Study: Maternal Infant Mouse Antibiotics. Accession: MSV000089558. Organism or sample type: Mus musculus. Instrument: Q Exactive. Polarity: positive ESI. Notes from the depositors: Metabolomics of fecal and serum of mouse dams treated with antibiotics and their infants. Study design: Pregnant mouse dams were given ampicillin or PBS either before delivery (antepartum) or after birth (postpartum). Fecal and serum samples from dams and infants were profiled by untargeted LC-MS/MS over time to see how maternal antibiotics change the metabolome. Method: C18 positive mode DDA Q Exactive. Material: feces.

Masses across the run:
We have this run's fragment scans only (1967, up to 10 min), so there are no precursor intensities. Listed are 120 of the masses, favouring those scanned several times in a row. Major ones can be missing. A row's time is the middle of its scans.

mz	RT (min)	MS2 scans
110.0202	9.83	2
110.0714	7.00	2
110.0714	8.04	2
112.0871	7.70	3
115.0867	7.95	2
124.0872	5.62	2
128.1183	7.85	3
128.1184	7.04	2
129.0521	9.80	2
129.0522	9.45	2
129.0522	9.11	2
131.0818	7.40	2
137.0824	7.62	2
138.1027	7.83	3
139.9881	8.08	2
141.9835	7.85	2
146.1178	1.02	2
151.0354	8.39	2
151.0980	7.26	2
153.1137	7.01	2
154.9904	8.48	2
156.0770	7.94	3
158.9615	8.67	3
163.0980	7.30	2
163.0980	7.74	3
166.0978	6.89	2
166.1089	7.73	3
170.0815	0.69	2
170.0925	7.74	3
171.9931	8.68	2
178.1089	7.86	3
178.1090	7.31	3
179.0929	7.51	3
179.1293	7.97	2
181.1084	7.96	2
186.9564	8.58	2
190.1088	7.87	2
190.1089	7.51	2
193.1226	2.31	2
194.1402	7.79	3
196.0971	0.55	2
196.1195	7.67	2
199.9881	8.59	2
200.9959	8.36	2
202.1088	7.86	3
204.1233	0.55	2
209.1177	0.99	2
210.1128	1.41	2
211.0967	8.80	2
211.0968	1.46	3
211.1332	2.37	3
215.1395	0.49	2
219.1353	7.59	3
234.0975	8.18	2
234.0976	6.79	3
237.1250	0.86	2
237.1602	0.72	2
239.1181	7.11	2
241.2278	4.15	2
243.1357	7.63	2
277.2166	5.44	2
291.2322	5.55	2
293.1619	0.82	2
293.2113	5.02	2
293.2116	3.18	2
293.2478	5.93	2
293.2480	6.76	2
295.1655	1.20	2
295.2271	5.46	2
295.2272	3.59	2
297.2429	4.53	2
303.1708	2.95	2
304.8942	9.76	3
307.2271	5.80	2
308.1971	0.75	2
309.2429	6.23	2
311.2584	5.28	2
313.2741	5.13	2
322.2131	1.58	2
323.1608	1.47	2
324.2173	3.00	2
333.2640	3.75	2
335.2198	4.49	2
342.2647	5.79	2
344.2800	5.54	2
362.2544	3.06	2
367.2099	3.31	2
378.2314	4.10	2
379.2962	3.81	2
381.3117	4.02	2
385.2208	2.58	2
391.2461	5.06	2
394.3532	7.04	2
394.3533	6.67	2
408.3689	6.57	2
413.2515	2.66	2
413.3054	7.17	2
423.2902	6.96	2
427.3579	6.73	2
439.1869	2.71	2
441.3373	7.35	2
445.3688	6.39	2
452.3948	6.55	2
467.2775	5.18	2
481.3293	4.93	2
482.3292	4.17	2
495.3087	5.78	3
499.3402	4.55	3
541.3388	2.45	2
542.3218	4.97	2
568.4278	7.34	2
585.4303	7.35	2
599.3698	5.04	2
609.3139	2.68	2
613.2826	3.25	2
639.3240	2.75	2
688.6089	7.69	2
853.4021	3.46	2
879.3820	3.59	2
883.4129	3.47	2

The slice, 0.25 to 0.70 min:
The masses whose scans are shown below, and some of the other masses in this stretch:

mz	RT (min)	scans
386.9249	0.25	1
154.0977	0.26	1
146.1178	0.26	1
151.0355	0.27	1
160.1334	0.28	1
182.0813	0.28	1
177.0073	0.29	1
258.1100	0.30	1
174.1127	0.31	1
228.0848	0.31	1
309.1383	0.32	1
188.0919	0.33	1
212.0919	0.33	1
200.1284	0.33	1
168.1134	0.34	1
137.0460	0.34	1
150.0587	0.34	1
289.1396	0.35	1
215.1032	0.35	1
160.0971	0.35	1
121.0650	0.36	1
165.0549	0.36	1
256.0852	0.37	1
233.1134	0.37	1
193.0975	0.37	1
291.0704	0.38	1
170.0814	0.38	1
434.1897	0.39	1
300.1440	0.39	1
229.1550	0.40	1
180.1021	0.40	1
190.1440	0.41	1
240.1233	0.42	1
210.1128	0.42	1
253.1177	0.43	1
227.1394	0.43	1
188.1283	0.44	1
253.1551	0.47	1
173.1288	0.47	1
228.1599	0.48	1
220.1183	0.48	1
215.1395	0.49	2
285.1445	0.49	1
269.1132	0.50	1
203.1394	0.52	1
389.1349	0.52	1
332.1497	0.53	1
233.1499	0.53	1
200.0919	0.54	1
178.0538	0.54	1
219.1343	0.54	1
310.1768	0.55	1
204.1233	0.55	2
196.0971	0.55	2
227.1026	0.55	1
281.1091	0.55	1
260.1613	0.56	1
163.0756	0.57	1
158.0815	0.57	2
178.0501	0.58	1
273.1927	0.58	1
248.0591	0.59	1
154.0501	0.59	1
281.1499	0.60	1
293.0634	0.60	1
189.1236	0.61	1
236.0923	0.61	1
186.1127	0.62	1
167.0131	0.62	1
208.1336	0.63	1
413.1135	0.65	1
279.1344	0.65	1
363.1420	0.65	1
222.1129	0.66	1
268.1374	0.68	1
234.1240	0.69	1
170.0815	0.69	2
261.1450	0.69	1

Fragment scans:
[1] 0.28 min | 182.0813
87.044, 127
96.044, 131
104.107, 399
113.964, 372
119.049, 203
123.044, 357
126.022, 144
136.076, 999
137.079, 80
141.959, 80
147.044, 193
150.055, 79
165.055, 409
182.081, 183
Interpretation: Tentatively Tyrosine, NC(Cc1ccc(O)cc1)C(=O)O (C9H11NO3, [M+H]+). (p = 0.66).
Candidates for C9H11NO3 [M+H]+, with the chance of each: Tyrosine, NC(Cc1ccc(O)cc1)C(=O)O 66%; other 34%
Annotated peaks: 182.081: C9H12NO3+ (precursor); 165.055: C9H9O3+ (loss of NH3); 150.055: C8H8NO2+ (loss of CH4O); 147.044: C9H7O2+ (loss of H2O + NH3); 136.076: C8H10NO+ (loss of CH2O2); 123.044: C7H7O2+ (loss of C2H5NO); 119.049: C8H7O+ (loss of CH5NO2); 96.044: C5H6NO+ (loss of C4H6O2); 87.044: C4H7O2+ (loss of C5H5NO)

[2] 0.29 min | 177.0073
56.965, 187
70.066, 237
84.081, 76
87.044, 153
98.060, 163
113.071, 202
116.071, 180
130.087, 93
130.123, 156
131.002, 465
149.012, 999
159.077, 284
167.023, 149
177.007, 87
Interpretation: Likely metal adduct ion. (p = 0.65)

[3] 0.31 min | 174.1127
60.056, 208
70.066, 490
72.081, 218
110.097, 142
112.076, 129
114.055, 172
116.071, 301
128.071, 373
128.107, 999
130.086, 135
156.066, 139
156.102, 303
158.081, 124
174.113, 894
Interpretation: Ion C8H16NO3+, likely [M+H]+ of C8H15NO3; structure open. (p = 0.85).
Annotated peaks: 174.113: C8H16NO3+ (precursor); 158.081: C7H12NO3+ (loss of CH4); 156.102: C8H14NO2+ (loss of H2O); 130.086: C6H12NO2+ (loss of C2H4O); 128.107: C7H14NO+ (loss of CH2O2); 128.071: C6H10NO2+ (loss of C2H6O); 116.071: C5H10NO2+ (loss of C3H6O); 114.055: C5H8NO2+ (loss of C3H8O); 112.076: C6H10NO+ (loss of C2H6O2); 110.097: C7H12N+ (loss of CH2O2 + H2O); 72.081: C4H10N+ (loss of C4H6O3); 70.066: C4H8N+ (loss of C4H8O3)

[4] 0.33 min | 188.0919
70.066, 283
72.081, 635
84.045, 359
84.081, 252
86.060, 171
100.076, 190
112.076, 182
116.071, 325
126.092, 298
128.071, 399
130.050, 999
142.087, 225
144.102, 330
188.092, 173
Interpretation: Ion C8H14NO4+, likely [M+H]+ of C8H13NO4; structure open. (p = 0.96). Likely class: Carboxylic acids and derivatives.
Candidates for C8H13NO4 [M+H]+, with the chance of each: 2-(prop-1-en-2-ylamino)pentanedioic acid, C=C(C)NC(CCC(=O)O)C(=O)O 19%; other 81%
Annotated peaks: 188.092: C8H14NO4+ (precursor); 144.102: C7H14NO2+ (loss of CO2); 142.087: C7H12NO2+ (loss of CH2O2); 130.050: C5H8NO3+ (loss of C3H6O); 128.071: C6H10NO2+ (loss of C2H4O2); 126.092: C7H12NO+ (loss of CH2O3); 116.071: C5H10NO2+ (loss of C3H4O2); 112.076: C6H10NO+ (loss of C2H4O3); 100.076: C5H10NO+ (loss of C3H4O3); 86.060: C4H8NO+ (loss of C4H6O3); 84.081: C5H10N+ (loss of C3H4O4); 84.045: C4H6NO+ (loss of C4H8O3); 72.081: C4H10N+ (loss of C4H4O4); 70.066: C4H8N+ (loss of C4H6O4)

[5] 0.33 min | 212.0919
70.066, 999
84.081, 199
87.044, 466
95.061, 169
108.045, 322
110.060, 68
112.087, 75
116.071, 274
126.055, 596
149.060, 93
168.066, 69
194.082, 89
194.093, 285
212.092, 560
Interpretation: Ion C10H14NO4+, likely [M+H]+ of C10H13NO4; structure open. (p = 0.74).
Annotated peaks: 212.092: C10H14NO4+ (precursor); 194.082: C10H12NO3+ (loss of H2O); 168.066: C8H10NO3+ (loss of C2H4O); 149.060: C9H9O2+ (loss of CH5NO2); 126.055: C6H8NO2+ (loss of C4H6O2); 116.071: C5H10NO2+ (loss of C5H4O2); 110.060: C6H8NO+ (loss of C4H6O3); 108.045: C6H6NO+ (loss of C4H8O3); 87.044: C4H7O2+ (loss of C6H7NO2); 84.081: C5H10N+ (loss of C5H4O4); 70.066: C4H8N+ (loss of C6H6O4)

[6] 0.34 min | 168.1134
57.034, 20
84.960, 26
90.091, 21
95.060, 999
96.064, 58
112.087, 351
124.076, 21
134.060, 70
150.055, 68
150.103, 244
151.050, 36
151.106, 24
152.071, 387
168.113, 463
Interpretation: [M+H]+ of C8H13N3O; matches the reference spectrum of CCC(=O)NCCc1c[nH]cn1.
Annotated peaks: 168.113: C8H14N3O+ (precursor); 150.103: C8H12N3+ (loss of H2O); 112.087: C5H10N3+ (piece *NCCc1c[nH]cn1); 95.060: C5H7N2+ (piece *CCc1c[nH]cn1); 90.091: C4H12NO+ (loss of C4H2N2); 57.034: C3H5O+ (loss of C5H9N3)

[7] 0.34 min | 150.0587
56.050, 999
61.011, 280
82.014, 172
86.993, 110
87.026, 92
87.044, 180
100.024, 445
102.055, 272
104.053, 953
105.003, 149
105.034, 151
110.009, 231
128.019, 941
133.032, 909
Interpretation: [M+H]+ of C5H11NO2S: Methionine, CSCCC(N)C(=O)O. (p = 0.91).
Candidates for C5H11NO2S [M+H]+, with the chance of each: Methionine, CSCCC(N)C(=O)O 91%; other 9%
Annotated peaks: 133.032: C5H9O2S+ (loss of NH3); 104.053: C4H10NS+ (loss of CH2O2); 102.055: C4H8NO2+ (loss of CH4S); 87.044: C4H7O2+ (loss of CH5NS); 87.026: C4H7S+ (loss of CH5NO2); 61.011: C2H5S+ (loss of C3H7NO2); 56.050: C3H6N+ (loss of C2H6O2S)

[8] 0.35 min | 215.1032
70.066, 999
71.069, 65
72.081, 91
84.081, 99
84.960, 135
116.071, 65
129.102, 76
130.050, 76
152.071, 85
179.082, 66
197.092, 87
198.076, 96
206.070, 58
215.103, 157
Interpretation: The ion is C9H15N2O4+. (p = 1.00). Likely class: Carboxylic acids and derivatives.
Annotated peaks: 215.103: C9H15N2O4+ (precursor); 198.076: C9H12NO4+ (loss of NH3); 197.092: C9H13N2O3+ (loss of H2O); 179.082: C9H11N2O2+ (loss of 2 H2O); 152.071: C8H10NO2+ (loss of CH5NO2); 130.050: C5H8NO3+ (loss of C4H7NO); 129.102: C6H13N2O+ (loss of C3H2O3); 116.071: C5H10NO2+ (loss of C4H5NO2); 84.081: C5H10N+ (loss of C4H5NO4); 72.081: C4H10N+ (loss of C5H5NO4); 70.066: C4H8N+ (loss of C5H7NO4)

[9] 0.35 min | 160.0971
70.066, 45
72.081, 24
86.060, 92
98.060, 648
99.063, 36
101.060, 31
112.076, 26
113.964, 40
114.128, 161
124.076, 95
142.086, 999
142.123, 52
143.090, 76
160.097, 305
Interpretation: The ion is C7H14NO3+. (p = 1.00). Likely class: Pyrrolidines.
Annotated peaks: 160.097: C7H14NO3+ (precursor); 142.086: C7H12NO2+ (loss of H2O); 124.076: C7H10NO+ (loss of 2 H2O); 98.060: C5H8NO+ (loss of C2H6O2); 86.060: C4H8NO+ (loss of C3H6O2); 70.066: C4H8N+ (loss of C3H6O3)

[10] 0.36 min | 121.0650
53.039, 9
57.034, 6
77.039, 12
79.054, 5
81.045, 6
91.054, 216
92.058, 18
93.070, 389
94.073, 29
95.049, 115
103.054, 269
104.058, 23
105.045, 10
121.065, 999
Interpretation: The ion is C8H9O+. (p = 1.00).
Annotated peaks: 121.065: C8H9O+ (precursor); 103.054: C8H7+ (loss of H2O); 95.049: C6H7O+ (loss of C2H2); 93.070: C7H9+ (loss of CO); 91.054: C7H7+ (loss of CH2O)

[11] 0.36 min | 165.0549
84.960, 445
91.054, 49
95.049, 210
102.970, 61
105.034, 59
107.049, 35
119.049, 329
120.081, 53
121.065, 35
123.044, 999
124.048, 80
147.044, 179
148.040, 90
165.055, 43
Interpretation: Appears at about the same time as scan 1, and together they fit one molecule, C9H11NO3, as [M+H]+ there and [M+H-NH3]+ here. So this ion is probably C9H9O3+.
Annotated peaks: 165.055: C9H9O3+ (precursor); 147.044: C9H7O2+ (loss of H2O); 123.044: C7H7O2+ (loss of C2H2O); 119.049: C8H7O+ (loss of CH2O2); 105.034: C7H5O+ (loss of C2H4O2); 95.049: C6H7O+ (loss of C3H2O2); 91.054: C7H7+ (loss of C2H2O3)

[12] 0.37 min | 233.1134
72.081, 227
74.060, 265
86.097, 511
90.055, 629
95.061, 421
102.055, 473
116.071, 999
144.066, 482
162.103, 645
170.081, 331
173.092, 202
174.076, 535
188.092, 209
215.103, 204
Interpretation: Ion C9H17N2O5+, likely [M+H]+ of C9H16N2O5; structure open. (p = 0.98). Likely class: Carboxylic acids and derivatives.
Annotated peaks: 215.103: C9H15N2O4+ (loss of H2O); 188.092: C8H14NO4+ (loss of CH3NO); 174.076: C7H12NO4+ (loss of C2H5NO); 173.092: C7H13N2O3+ (loss of C2H4O2); 170.081: C8H12NO3+ (loss of CH5NO2); 144.066: C6H10NO3+ (loss of C3H7NO2); 116.071: C5H10NO2+ (loss of C4H7NO3); 102.055: C4H8NO2+ (loss of C5H9NO3); 95.061: C5H7N2+ (loss of C4H10O5); 90.055: C3H8NO2+ (loss of C6H9NO3); 86.097: C5H12N+ (loss of C4H5NO5); 74.060: C3H8NO+ (loss of C6H9NO4); 72.081: C4H10N+ (loss of C5H7NO5)

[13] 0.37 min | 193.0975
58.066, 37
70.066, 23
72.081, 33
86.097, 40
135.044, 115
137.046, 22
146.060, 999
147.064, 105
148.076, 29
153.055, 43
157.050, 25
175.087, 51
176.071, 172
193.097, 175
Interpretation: The ion is C10H13N2O2+. (p = 0.99).
Annotated peaks: 193.097: C10H13N2O2+ (precursor); 176.071: C10H10NO2+ (loss of NH3); 175.087: C10H11N2O+ (loss of H2O); 146.060: C9H8NO+ (loss of CH5NO); 135.044: C8H7O2+ (loss of C2H6N2)

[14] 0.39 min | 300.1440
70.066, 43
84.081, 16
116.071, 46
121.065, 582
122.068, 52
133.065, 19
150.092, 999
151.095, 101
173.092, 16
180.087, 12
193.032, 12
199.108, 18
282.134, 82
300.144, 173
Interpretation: Ion C14H22NO6+, likely [M+H]+ of C14H21NO6; structure open. (p = 0.98).
Candidates for C14H21NO6 [M+H]+, with the chance of each: OCC1OC(O)(CNCCc2ccc(O)cc2)C(O)C1O (in silico) 7%; O=C(CNCCc1ccc(O)cc1)C(O)C(O)C(O)CO (in silico) 7%; other 86%
Annotated peaks: 300.144: C14H22NO6+ (precursor); 282.134: C14H20NO5+ (loss of H2O); 150.092: C9H12NO+ (loss of C5H10O5); 121.065: C8H9O+ (loss of C6H13NO5); 116.071: C5H10NO2+ (loss of C9H12O4); 70.066: C4H8N+

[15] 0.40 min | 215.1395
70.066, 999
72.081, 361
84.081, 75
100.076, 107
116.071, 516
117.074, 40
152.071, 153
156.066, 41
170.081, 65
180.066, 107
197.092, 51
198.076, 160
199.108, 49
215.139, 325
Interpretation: Ion C10H19N2O3+, likely [M+H]+ of C10H18N2O3; structure open. (p = 0.95). Likely class: Carboxylic acids and derivatives.
Candidates for C10H18N2O3 [M+H]+, with the chance of each: H-Pro-Val-OH, CC(C)C(NC(=O)C1CCCN1)C(=O)O 15%; other 85%
Annotated peaks: 215.139: C10H19N2O3+ (precursor); 199.108: C9H15N2O3+ (loss of CH4); 170.081: C8H12NO3+ (loss of C2H7N); 156.066: C7H10NO3+ (loss of C3H9N); 152.071: C8H10NO2+; 116.071: C5H10NO2+ (loss of C5H9NO); 100.076: C5H10NO+ (loss of C5H9NO2); 84.081: C5H10N+ (loss of C5H9NO3); 72.081: C4H10N+ (loss of C6H9NO3); 70.066: C4H8N+ (loss of C6H11NO3)

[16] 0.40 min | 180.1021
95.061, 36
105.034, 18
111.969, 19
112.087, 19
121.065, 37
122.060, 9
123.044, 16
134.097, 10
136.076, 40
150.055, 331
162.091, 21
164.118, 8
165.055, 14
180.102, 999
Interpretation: The ion is C10H14NO2+. (p = 1.00).
Annotated peaks: 180.102: C10H14NO2+ (precursor); 162.091: C10H12NO+ (loss of H2O); 150.055: C8H8NO2+ (loss of C2H6); 136.076: C8H10NO+ (loss of C2H4O); 123.044: C7H7O2+ (loss of C3H7N); 121.065: C8H9O+ (loss of C2H5NO); 105.034: C7H5O+ (loss of C3H9NO)

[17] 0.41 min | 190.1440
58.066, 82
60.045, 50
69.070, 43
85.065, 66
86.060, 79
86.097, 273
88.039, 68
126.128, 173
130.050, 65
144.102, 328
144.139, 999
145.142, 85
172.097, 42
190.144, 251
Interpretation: Ion C9H20NO3+, likely [M+H]+ of C9H19NO3; structure open. (p = 0.99). Likely class: Carboxylic acids and derivatives.
Candidates for C9H19NO3 [M+H]+, with the chance of each: CCC(C)C(NC(C)CO)C(=O)O 10%; other 90%
Annotated peaks: 190.144: C9H20NO3+ (precursor); 144.139: C8H18NO+ (loss of CH2O2); 144.102: C7H14NO2+ (loss of C2H6O); 126.128: C8H16N+ (loss of CH2O2 + H2O); 88.039: C3H6NO2+ (loss of C6H14O); 86.097: C5H12N+ (loss of C4H8O3); 86.060: C4H8NO+ (loss of C5H12O2); 85.065: C5H9O+ (loss of C4H11NO2); 69.070: C5H9+ (loss of C4H11NO3); 60.045: C2H6NO+ (loss of C7H14O2); 58.066: C3H8N+ (loss of C6H12O3)

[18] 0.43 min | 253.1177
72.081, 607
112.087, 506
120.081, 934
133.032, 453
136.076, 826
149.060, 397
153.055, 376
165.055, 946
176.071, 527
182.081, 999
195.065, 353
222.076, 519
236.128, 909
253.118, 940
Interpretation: Ion C12H17N2O4+, likely [M+H]+ of C12H16N2O4; structure open. (p = 0.93).
Candidates for C12H16N2O4 [M+H]+, with the chance of each: CC(N)C(=O)NC(Cc1ccc(O)cc1)C(=O)O 41%; H-Beta-Ala-Tyr-OH, NCCC(=O)NC(Cc1ccc(O)cc1)C(=O)O 7%; other 52%
Annotated peaks: 253.118: C12H17N2O4+ (precursor); 222.076: C11H12NO4+ (loss of CH5N); 195.065: C10H11O4+ (loss of C2H6N2); 182.081: C9H12NO3+ (loss of C3H5NO); 176.071: C10H10NO2+ (loss of C2H7NO2); 165.055: C9H9O3+ (loss of C3H8N2O); 153.055: C8H9O3+ (loss of C4H8N2O); 149.060: C9H9O2+ (loss of C3H8N2O2); 136.076: C8H10NO+ (loss of C4H7NO3); 120.081: C8H10N+ (loss of C4H7NO4); 72.081: C4H10N+ (loss of C8H7NO4)

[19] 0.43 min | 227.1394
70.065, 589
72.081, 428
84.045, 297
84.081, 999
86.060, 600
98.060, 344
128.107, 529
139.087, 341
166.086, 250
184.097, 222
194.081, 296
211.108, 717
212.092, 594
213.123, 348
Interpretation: Tentative composition C11H19N2O3+. (p = 0.59).
Annotated peaks: 213.123: C10H17N2O3+ (loss of CH2); 211.108: C10H15N2O3+ (loss of CH4); 184.097: C9H14NO3+ (loss of C2H5N); 166.086: C9H12NO2+ (loss of C2H7NO); 139.087: C7H11N2O+ (loss of C4H8O2); 128.107: C7H14NO+ (loss of C4H5NO2); 98.060: C5H8NO+ (loss of C6H11NO2); 86.060: C4H8NO+ (loss of C7H11NO2); 84.081: C5H10N+ (loss of C6H9NO3); 84.045: C4H6NO+ (loss of C7H13NO2); 72.081: C4H10N+ (loss of C7H9NO3); 70.065: C4H8N+ (loss of C7H11NO3)

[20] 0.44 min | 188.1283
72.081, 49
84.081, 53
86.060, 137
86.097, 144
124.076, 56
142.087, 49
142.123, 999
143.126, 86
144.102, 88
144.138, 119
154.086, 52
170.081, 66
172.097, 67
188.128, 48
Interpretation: Ion C9H18NO3+, likely [M+H]+ of C9H17NO3; structure open. (p = 0.94).
Annotated peaks: 188.128: C9H18NO3+ (precursor); 172.097: C8H14NO3+ (loss of CH4); 154.086: C8H12NO2+; 144.138: C8H18NO+ (loss of CO2); 144.102: C7H14NO2+ (loss of C2H4O); 142.123: C8H16NO+ (loss of CH2O2); 142.087: C7H12NO2+ (loss of C2H6O); 124.076: C7H10NO+; 86.097: C5H12N+ (loss of C4H6O3); 86.060: C4H8NO+ (loss of C5H10O2); 84.081: C5H10N+ (loss of C4H8O3); 72.081: C4H10N+ (loss of C5H8O3)

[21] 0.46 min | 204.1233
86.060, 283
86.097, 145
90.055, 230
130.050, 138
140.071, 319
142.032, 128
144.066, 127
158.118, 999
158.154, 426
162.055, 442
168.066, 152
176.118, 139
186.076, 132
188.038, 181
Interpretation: The ion is C9H18NO4+. (p = 1.00).
Annotated peaks: 158.118: C8H16NO2+ (loss of CH2O2); 144.066: C6H10NO3+ (loss of C3H8O); 140.071: C7H10NO2+; 130.050: C5H8NO3+ (loss of C4H10O); 90.055: C3H8NO2+ (loss of C6H10O2); 86.097: C5H12N+ (loss of C4H6O4); 86.060: C4H8NO+ (loss of C5H10O3)

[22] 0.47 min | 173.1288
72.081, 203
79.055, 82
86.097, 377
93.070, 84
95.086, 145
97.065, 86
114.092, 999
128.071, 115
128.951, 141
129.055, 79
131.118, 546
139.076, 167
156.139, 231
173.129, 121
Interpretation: C8H16N2O2, [M+H]+: N-(4-acetamidobutyl)acetamide or an isomer (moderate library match). CC(=O)NCCCCNC(C)=O. Class: Organic acids and derivatives > Carboxylic acids and derivatives.
Annotated peaks: 173.129: C8H17N2O2+ (precursor); 131.118: C6H15N2O+ (loss of C2H2O); 128.071: C6H10NO2+ (loss of C2H7N); 114.092: C6H12NO+ (loss of C2H5NO); 86.097: C5H12N+ (loss of C3H5NO2); 72.081: C4H10N+ (loss of C4H7NO2)

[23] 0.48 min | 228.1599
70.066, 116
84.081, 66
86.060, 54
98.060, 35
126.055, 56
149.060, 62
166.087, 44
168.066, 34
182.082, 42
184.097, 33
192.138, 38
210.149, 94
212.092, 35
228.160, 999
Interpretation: The ion is C12H22NO3+. (p = 0.98).
Annotated peaks: 228.160: C12H22NO3+ (precursor); 210.149: C12H20NO2+ (loss of H2O); 192.138: C12H18NO+ (loss of 2 H2O); 184.097: C9H14NO3+ (loss of C3H8); 166.087: C9H12NO2+; 126.055: C6H8NO2+ (loss of C6H14O); 98.060: C5H8NO+ (loss of C7H14O2); 86.060: C4H8NO+ (loss of C8H14O2); 84.081: C5H10N+ (loss of C7H12O3); 70.066: C4H8N+ (loss of C8H14O3)

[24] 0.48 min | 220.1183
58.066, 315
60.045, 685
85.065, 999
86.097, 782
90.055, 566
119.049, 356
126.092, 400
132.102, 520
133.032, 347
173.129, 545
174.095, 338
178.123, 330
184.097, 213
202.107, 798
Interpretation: Ion C9H18NO5+, likely [M+H]+ of C9H17NO5; structure open. (p = 0.99).
Candidates for C9H17NO5 [M+H]+, with the chance of each: pantothenic acid, CC(C)(CO)C(O)C(=O)NCCC(=O)O 27%; other 73%
Annotated peaks: 202.107: C9H16NO4+ (loss of H2O); 184.097: C9H14NO3+ (loss of 2 H2O); 132.102: C6H14NO2+ (loss of C3H4O3); 126.092: C7H12NO+ (loss of C2H6O4); 119.049: C8H7O+; 90.055: C3H8NO2+ (loss of C6H10O3); 86.097: C5H12N+ (loss of C4H6O5); 85.065: C5H9O+ (loss of C4H9NO4); 60.045: C2H6NO+ (loss of C7H12O4); 58.066: C3H8N+ (loss of C6H10O5)

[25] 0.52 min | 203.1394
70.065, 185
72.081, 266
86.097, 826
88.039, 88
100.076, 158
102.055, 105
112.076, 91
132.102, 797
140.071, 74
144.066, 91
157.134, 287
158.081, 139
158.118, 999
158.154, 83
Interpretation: Ion C9H19N2O3+, likely [M+H]+ of C9H18N2O3; structure open. (p = 0.94). Likely class: Carboxylic acids and derivatives.
Candidates for C9H18N2O3 [M+H]+, with the chance of each: Ala-Leu, CC(C)CC(NC(=O)C(C)N)C(=O)O 7%; 2-(3-aminopropanoylamino)-3-methylpentanoic acid, CCC(C)C(NC(=O)CCN)C(=O)O 5%; Ala-Ile, CCC(C)C(NC(=O)C(C)N)C(=O)O 4%; other 84%
Annotated peaks: 158.118: C8H16NO2+ (loss of CH3NO); 158.081: C7H12NO3+ (loss of C2H7N); 157.134: C8H17N2O+ (loss of CH2O2); 144.066: C6H10NO3+ (loss of C3H9N); 140.071: C7H10NO2+; 132.102: C6H14NO2+ (loss of C3H5NO); 112.076: C6H10NO+ (loss of C3H9NO2); 102.055: C4H8NO2+ (loss of C5H11NO); 100.076: C5H10NO+ (loss of C4H9NO2); 88.039: C3H6NO2+ (loss of C6H13NO); 86.097: C5H12N+ (loss of C4H7NO3); 72.081: C4H10N+ (loss of C5H9NO3); 70.065: C4H8N+ (loss of C5H11NO3)

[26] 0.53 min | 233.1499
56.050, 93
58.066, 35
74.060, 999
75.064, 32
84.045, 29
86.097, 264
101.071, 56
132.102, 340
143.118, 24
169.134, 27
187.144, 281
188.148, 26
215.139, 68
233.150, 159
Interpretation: The ion is C10H21N2O4+. (p = 1.00). Likely class: Carboxylic acids and derivatives.
Annotated peaks: 233.150: C10H21N2O4+ (precursor); 215.139: C10H19N2O3+ (loss of H2O); 187.144: C9H19N2O2+ (loss of CH2O2); 132.102: C6H14NO2+ (loss of C4H7NO2); 101.071: C4H9N2O+ (loss of C6H12O3); 86.097: C5H12N+ (loss of C5H9NO4); 74.060: C3H8NO+ (loss of C7H13NO3); 56.050: C3H6N+ (loss of C7H15NO4)

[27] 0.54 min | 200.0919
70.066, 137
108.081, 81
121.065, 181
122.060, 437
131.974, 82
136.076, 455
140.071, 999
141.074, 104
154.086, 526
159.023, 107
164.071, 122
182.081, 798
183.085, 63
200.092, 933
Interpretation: The ion is C9H14NO4+. (p = 1.00).
Annotated peaks: 200.092: C9H14NO4+ (precursor); 182.081: C9H12NO3+ (loss of H2O); 164.071: C9H10NO2+ (loss of 2 H2O); 154.086: C8H12NO2+ (loss of CH2O2); 140.071: C7H10NO2+ (loss of C2H4O2); 136.076: C8H10NO+ (loss of CH2O2 + H2O); 122.060: C7H8NO+ (loss of C2H6O3); 121.065: C8H9O+ (loss of CH5NO3); 108.081: C7H10N+ (loss of C2H4O4); 70.066: C4H8N+ (loss of C5H6O4)

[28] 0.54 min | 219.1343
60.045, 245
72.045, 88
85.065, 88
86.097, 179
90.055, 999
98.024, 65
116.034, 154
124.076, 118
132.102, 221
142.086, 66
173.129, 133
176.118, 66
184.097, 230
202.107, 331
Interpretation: Ion C9H19N2O4+, likely [M+H]+ of C9H18N2O4; structure open. (p = 0.96). Likely class: Carboxylic acids and derivatives.
Candidates for C9H18N2O4 [M+H]+, with the chance of each: Pantothenamide, CC(C)(CO)C(O)C(=O)NCCC(N)=O 47%; CC(C)(CN)C(O)C(=O)NCCC(=O)O 4%; other 49%
Annotated peaks: 202.107: C9H16NO4+ (loss of NH3); 184.097: C9H14NO3+ (loss of H2O + NH3); 173.129: C8H17N2O2+ (loss of CH2O2); 142.086: C7H12NO2+ (loss of C2H7NO2); 132.102: C6H14NO2+ (loss of C3H5NO2); 124.076: C7H10NO+; 116.034: C4H6NO3+ (loss of C5H13NO); 98.024: C4H4NO2+; 90.055: C3H8NO2+ (loss of C6H11NO2); 86.097: C5H12N+ (loss of C4H7NO4); 85.065: C5H9O+ (loss of C4H10N2O3); 72.045: C3H6NO+ (loss of C6H13NO3); 60.045: C2H6NO+ (loss of C7H13NO3)

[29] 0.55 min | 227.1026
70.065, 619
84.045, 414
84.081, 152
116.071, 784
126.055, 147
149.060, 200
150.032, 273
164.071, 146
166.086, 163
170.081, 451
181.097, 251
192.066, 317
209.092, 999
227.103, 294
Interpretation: The ion is C10H15N2O4+. (p = 1.00). Likely class: Carboxylic acids and derivatives.
Annotated peaks: 227.103: C10H15N2O4+ (precursor); 209.092: C10H13N2O3+ (loss of H2O); 192.066: C10H10NO3+ (loss of H2O + NH3); 181.097: C9H13N2O2+ (loss of CH2O2); 170.081: C8H12NO3+ (loss of C2H3NO); 166.086: C9H12NO2+ (loss of CH3NO2); 164.071: C9H10NO2+ (loss of CH5NO2); 150.032: C8H6O3+•; 149.060: C9H9O2+ (loss of CH6N2O2); 126.055: C6H8NO2+ (loss of C4H7NO2); 116.071: C5H10NO2+ (loss of C5H5NO2); 84.081: C5H10N+ (loss of C5H5NO4); 84.045: C4H6NO+ (loss of C6H9NO3); 70.065: C4H8N+ (loss of C6H7NO4)

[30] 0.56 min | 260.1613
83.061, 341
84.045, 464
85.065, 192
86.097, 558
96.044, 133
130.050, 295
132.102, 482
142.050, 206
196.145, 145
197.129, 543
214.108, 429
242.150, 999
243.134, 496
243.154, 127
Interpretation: Ion C11H22N3O4+, likely [M+H]+ of C11H21N3O4; structure open. (p = 0.95). Likely class: Carboxylic acids and derivatives.
Candidates for C11H21N3O4 [M+H]+, with the chance of each: Gln-Ile, CCC(C)C(NC(=O)C(N)CCC(N)=O)C(=O)O 10%; Gln-Leu, CC(C)CC(NC(=O)C(N)CCC(N)=O)C(=O)O 6%; other 84%
Annotated peaks: 243.134: C11H19N2O4+ (loss of NH3); 242.150: C11H20N3O3+ (loss of H2O); 214.108: C10H16NO4+ (loss of CH6N2); 197.129: C10H17N2O2+ (loss of CH5NO2); 196.145: C10H18N3O+ (loss of CH2O2 + H2O); 142.050: C6H8NO3+ (loss of C5H14N2O); 132.102: C6H14NO2+ (loss of C5H8N2O2); 130.050: C5H8NO3+ (loss of C6H14N2O); 96.044: C5H6NO+ (loss of C6H16N2O3); 86.097: C5H12N+ (loss of C6H10N2O4); 85.065: C5H9O+ (loss of C6H13N3O3); 84.045: C4H6NO+ (loss of C7H16N2O3); 83.061: C4H7N2+ (loss of C7H15NO4)

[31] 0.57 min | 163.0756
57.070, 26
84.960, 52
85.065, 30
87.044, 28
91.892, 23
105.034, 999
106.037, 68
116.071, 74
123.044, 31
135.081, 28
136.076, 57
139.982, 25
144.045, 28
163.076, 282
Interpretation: The ion is C10H11O2+. (p = 1.00).
Candidates for C10H10O2 [M+H]+, with the chance of each: Benzoylacetone, CC(=O)CC(=O)c1ccccc1 48%; Allyl benzoate, C=CCOC(=O)c1ccccc1 10%; other 42%
Annotated peaks: 163.076: C10H11O2+ (precursor); 105.034: C7H5O+ (loss of C3H6O)

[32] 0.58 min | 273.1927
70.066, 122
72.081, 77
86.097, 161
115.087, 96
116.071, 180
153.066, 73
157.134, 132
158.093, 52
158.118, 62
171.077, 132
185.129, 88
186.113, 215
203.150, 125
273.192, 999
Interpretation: Ion C12H25N4O3+, likely [M+H]+ of C12H24N4O3; structure open. (p = 0.73).
Candidates for C12H24N4O3 [M+H]+, with the chance of each: CCCC(=O)NC(CCCNC(=N)N(C)C)C(=O)O (in silico) 6%; CCCC(=O)NC(CCCNC(=NC)NC)C(=O)O 5%; other 89%
Annotated peaks: 273.192: C12H25N4O3+ (precursor); 203.150: C8H19N4O2+ (loss of C4H6O); 186.113: C9H16NO3+ (loss of C3H9N3); 185.129: C9H17N2O2+ (loss of C3H8N2O); 171.077: C7H11N2O3+ (loss of C5H14N2); 158.118: C8H16NO2+ (loss of C4H9N3O); 158.093: C6H12N3O2+ (loss of C6H13NO); 157.134: C8H17N2O+ (loss of C4H8N2O2); 116.071: C5H10NO2+ (loss of C7H15N3O); 115.087: C5H11N2O+ (loss of C7H14N2O2); 86.097: C5H12N+ (loss of C7H13N3O3); 72.081: C4H10N+; 70.066: C4H8N+

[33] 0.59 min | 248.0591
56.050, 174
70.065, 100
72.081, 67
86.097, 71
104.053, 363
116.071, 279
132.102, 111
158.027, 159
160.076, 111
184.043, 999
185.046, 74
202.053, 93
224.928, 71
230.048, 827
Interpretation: Ion C9H14NO5S+, likely [M+H]+ of C9H13NO5S; structure open. (p = 0.91). Likely class: Carboxylic acids and derivatives.
Candidates for C9H13NO5S [M+H]+, with the chance of each: CSCCC(NC(=O)C=CC(=O)O)C(=O)O 33%; C=C(C(=O)O)C(=O)NC(CCSC)C(=O)O (in silico) 4%; other 63%
Annotated peaks: 230.048: C9H12NO4S+ (loss of H2O); 202.053: C8H12NO3S+ (loss of CH2O2); 184.043: C8H10NO2S+ (loss of CH2O2 + H2O); 158.027: C6H8NO2S+ (loss of C3H6O3); 132.102: C6H14NO2+ (loss of C3O3S); 116.071: C5H10NO2+ (loss of C4H4O3S); 104.053: C4H10NS+ (loss of C5H4O5); 86.097: C5H12N+ (loss of C4H2O5S); 72.081: C4H10N+ (loss of C5H4O5S); 70.065: C4H8N+ (loss of C5H6O5S); 56.050: C3H6N+ (loss of C6H8O5S)

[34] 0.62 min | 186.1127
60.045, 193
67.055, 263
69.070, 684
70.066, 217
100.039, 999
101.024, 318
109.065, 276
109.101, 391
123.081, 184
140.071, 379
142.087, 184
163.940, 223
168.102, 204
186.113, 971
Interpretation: The ion is C9H16NO3+. (p = 1.00).
Annotated peaks: 186.113: C9H16NO3+ (precursor); 168.102: C9H14NO2+ (loss of H2O); 142.087: C7H12NO2+ (loss of C2H4O); 140.071: C7H10NO2+ (loss of C2H6O); 123.081: C8H11O+ (loss of CH5NO2); 109.101: C8H13+ (loss of CH3NO3); 109.065: C7H9O+ (loss of C2H7NO2); 101.024: C4H5O3+ (loss of C5H11N); 100.039: C4H6NO2+ (loss of C5H10O); 70.066: C4H8N+ (loss of C5H8O3); 69.070: C5H9+ (loss of C4H7NO3); 67.055: C5H7+ (loss of C4H9NO3); 60.045: C2H6NO+ (loss of C7H10O2)

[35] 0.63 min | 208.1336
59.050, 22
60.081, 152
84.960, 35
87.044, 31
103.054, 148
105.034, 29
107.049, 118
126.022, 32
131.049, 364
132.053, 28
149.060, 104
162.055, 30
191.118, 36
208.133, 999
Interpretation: The ion is C12H18NO2+. (p = 1.00).
Annotated peaks: 208.133: C12H18NO2+ (precursor); 149.060: C9H9O2+ (loss of C3H9N); 131.049: C9H7O+; 107.049: C7H7O+ (loss of C5H11NO); 105.034: C7H5O+ (loss of C5H13NO); 103.054: C8H7+ (loss of C4H11NO2); 87.044: C4H7O2+ (loss of C8H11N); 60.081: C3H10N+ (loss of C9H8O2); 59.050: C3H7O+ (loss of C9H11NO)

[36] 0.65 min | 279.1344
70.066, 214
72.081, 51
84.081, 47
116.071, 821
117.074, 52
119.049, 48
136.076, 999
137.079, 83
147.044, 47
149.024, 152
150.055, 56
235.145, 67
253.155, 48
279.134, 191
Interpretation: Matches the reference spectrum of tyrosyl-proline. Formula C14H18N2O4, ion [M+H]+, structure NC(Cc1ccc(O)cc1)C(=O)N1CCCC1C(=O)O. Regioisomers cannot be ruled out by MS2.
Annotated peaks: 279.134: C14H19N2O4+ (precursor); 149.024: C8H5O3+ (loss of C6H14N2O); 147.044: C9H7O2+ (loss of C5H12N2O2); 136.076: C8H10NO+ tyrosine immonium; 119.049: C8H7O+ (loss of C6H12N2O3); 116.071: C5H10NO2+ (piece *N1CCCC1C(=O)O); 84.081: C5H10N+ (loss of C9H9NO4); 72.081: C4H10N+; 70.066: C4H8N+ pyrrolinium (proline/pyrrolidine immonium)

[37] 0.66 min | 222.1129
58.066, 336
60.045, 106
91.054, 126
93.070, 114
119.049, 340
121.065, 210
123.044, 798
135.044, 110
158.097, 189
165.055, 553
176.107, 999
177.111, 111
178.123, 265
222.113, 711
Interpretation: The ion is C12H16NO3+. (p = 1.00).
Annotated peaks: 222.113: C12H16NO3+ (precursor); 178.123: C11H16NO+ (loss of CO2); 176.107: C11H14NO+ (loss of CH2O2); 165.055: C9H9O3+ (loss of C3H7N); 158.097: C11H12N+ (loss of CH2O2 + H2O); 135.044: C8H7O2+ (loss of C4H9NO); 123.044: C7H7O2+ (loss of C5H9NO); 121.065: C8H9O+ (loss of C4H7NO2); 119.049: C8H7O+ (loss of C4H9NO2); 93.070: C7H9+ (loss of C5H7NO3); 91.054: C7H7+ (loss of C5H9NO3); 60.045: C2H6NO+ (loss of C10H10O2); 58.066: C3H8N+ (loss of C9H8O3)

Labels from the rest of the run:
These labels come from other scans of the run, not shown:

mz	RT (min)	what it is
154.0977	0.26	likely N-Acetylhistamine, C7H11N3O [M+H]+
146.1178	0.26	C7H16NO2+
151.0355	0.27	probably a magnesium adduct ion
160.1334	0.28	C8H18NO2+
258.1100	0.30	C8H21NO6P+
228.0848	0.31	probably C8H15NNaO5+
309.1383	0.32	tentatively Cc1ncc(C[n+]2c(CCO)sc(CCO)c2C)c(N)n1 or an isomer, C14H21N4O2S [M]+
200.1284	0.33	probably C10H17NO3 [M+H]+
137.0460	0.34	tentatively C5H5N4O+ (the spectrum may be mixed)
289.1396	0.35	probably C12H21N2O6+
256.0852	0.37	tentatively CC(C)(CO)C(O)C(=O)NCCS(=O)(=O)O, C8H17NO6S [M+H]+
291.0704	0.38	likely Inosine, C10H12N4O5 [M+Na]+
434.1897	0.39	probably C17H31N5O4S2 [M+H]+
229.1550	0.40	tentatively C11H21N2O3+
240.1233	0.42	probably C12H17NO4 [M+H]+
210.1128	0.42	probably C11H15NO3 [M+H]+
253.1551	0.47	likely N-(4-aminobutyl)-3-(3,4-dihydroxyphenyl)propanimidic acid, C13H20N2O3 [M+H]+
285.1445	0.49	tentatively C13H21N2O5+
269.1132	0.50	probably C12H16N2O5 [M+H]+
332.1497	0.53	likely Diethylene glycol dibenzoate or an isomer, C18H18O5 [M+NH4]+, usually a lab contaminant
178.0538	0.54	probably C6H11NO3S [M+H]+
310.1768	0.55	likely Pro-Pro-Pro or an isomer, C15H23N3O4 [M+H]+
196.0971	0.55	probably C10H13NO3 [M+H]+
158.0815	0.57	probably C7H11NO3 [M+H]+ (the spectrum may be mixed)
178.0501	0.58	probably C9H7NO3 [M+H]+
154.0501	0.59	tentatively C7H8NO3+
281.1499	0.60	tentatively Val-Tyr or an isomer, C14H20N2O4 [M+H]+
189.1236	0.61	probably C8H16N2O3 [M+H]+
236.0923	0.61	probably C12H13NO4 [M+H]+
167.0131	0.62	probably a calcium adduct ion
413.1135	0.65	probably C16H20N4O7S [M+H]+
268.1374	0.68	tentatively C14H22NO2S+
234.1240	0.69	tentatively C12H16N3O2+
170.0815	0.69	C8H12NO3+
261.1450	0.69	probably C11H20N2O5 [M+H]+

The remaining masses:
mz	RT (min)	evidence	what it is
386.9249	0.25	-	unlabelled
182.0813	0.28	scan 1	tentatively Tyrosine, C9H11NO3 [M+H]+
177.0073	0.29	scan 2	probably a metal adduct ion
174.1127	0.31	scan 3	probably C8H15NO3 [M+H]+
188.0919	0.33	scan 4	probably C8H13NO4 [M+H]+
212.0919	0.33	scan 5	probably C10H13NO4 [M+H]+
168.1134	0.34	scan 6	putatively CCC(=O)NCCc1c[nH]cn1, C8H13N3O [M+H]+
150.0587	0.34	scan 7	Methionine, C5H11NO2S [M+H]+
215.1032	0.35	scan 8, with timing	probably [M+H-H2O]+ of the molecule that gives 233.1134 (C9H16N2O5)
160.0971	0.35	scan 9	C7H14NO3+
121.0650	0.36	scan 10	C8H9O+
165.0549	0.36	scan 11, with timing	probably [M+H-NH3]+ of the molecule that gives 182.0813 (tentatively Tyrosine)
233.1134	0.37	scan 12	probably C9H16N2O5 [M+H]+
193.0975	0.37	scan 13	C10H13N2O2+
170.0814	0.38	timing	probably [M+H-H2O]+ of the molecule that gives 188.0919 (C8H13NO4)
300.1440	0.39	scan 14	probably C14H21NO6 [M+H]+
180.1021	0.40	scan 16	C10H14NO2+
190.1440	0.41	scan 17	probably C9H19NO3 [M+H]+
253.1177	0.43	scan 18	probably C12H16N2O4 [M+H]+
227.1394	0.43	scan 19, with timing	probably [M+NH4]+ of the molecule that gives 210.1128 (C11H15NO3)
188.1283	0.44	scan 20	probably C9H17NO3 [M+H]+
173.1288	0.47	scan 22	tentatively N-(4-acetamidobutyl)acetamide or an isomer, C8H16N2O2 [M+H]+
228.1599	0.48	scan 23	C12H22NO3+
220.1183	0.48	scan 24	probably C9H17NO5 [M+H]+
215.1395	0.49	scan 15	probably C10H18N2O3 [M+H]+
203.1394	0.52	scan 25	probably C9H18N2O3 [M+H]+
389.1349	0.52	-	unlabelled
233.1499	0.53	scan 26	C10H21N2O4+
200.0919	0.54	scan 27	C9H14NO4+
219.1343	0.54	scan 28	probably C9H18N2O4 [M+H]+
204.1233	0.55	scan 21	C9H18NO4+
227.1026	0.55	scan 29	C10H15N2O4+
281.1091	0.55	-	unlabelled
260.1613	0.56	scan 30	probably C11H21N3O4 [M+H]+
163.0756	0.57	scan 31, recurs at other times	C10H11O2+ (perhaps background, or a peak's tail)
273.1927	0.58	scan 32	probably C12H24N4O3 [M+H]+
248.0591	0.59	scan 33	probably C9H13NO5S [M+H]+
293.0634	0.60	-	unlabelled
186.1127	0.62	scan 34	C9H16NO3+
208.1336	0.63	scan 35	C12H18NO2+
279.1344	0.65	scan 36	putatively tyrosyl-proline, C14H18N2O4 [M+H]+
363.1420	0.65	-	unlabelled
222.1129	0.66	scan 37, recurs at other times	C12H16NO3+ (perhaps background, or a peak's tail)

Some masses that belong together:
- At 0.28 min, 2 masses probably come from one molecule, tentatively Tyrosine (C9H11NO3): 182.0813 [M+H]+ and 165.0549 [M+H-NH3]+.
- At 0.33 min, 2 masses probably come from one molecule, C8H13NO4: 188.0919 [M+H]+ and 170.0814 [M+H-H2O]+.
- At 0.37 min, 2 masses probably come from one molecule, C9H16N2O5: 233.1134 [M+H]+ and 215.1032 [M+H-H2O]+.
- At 0.42 min, 2 masses probably come from one molecule, C11H15NO3: 210.1128 [M+H]+ and 227.1394 [M+NH4]+.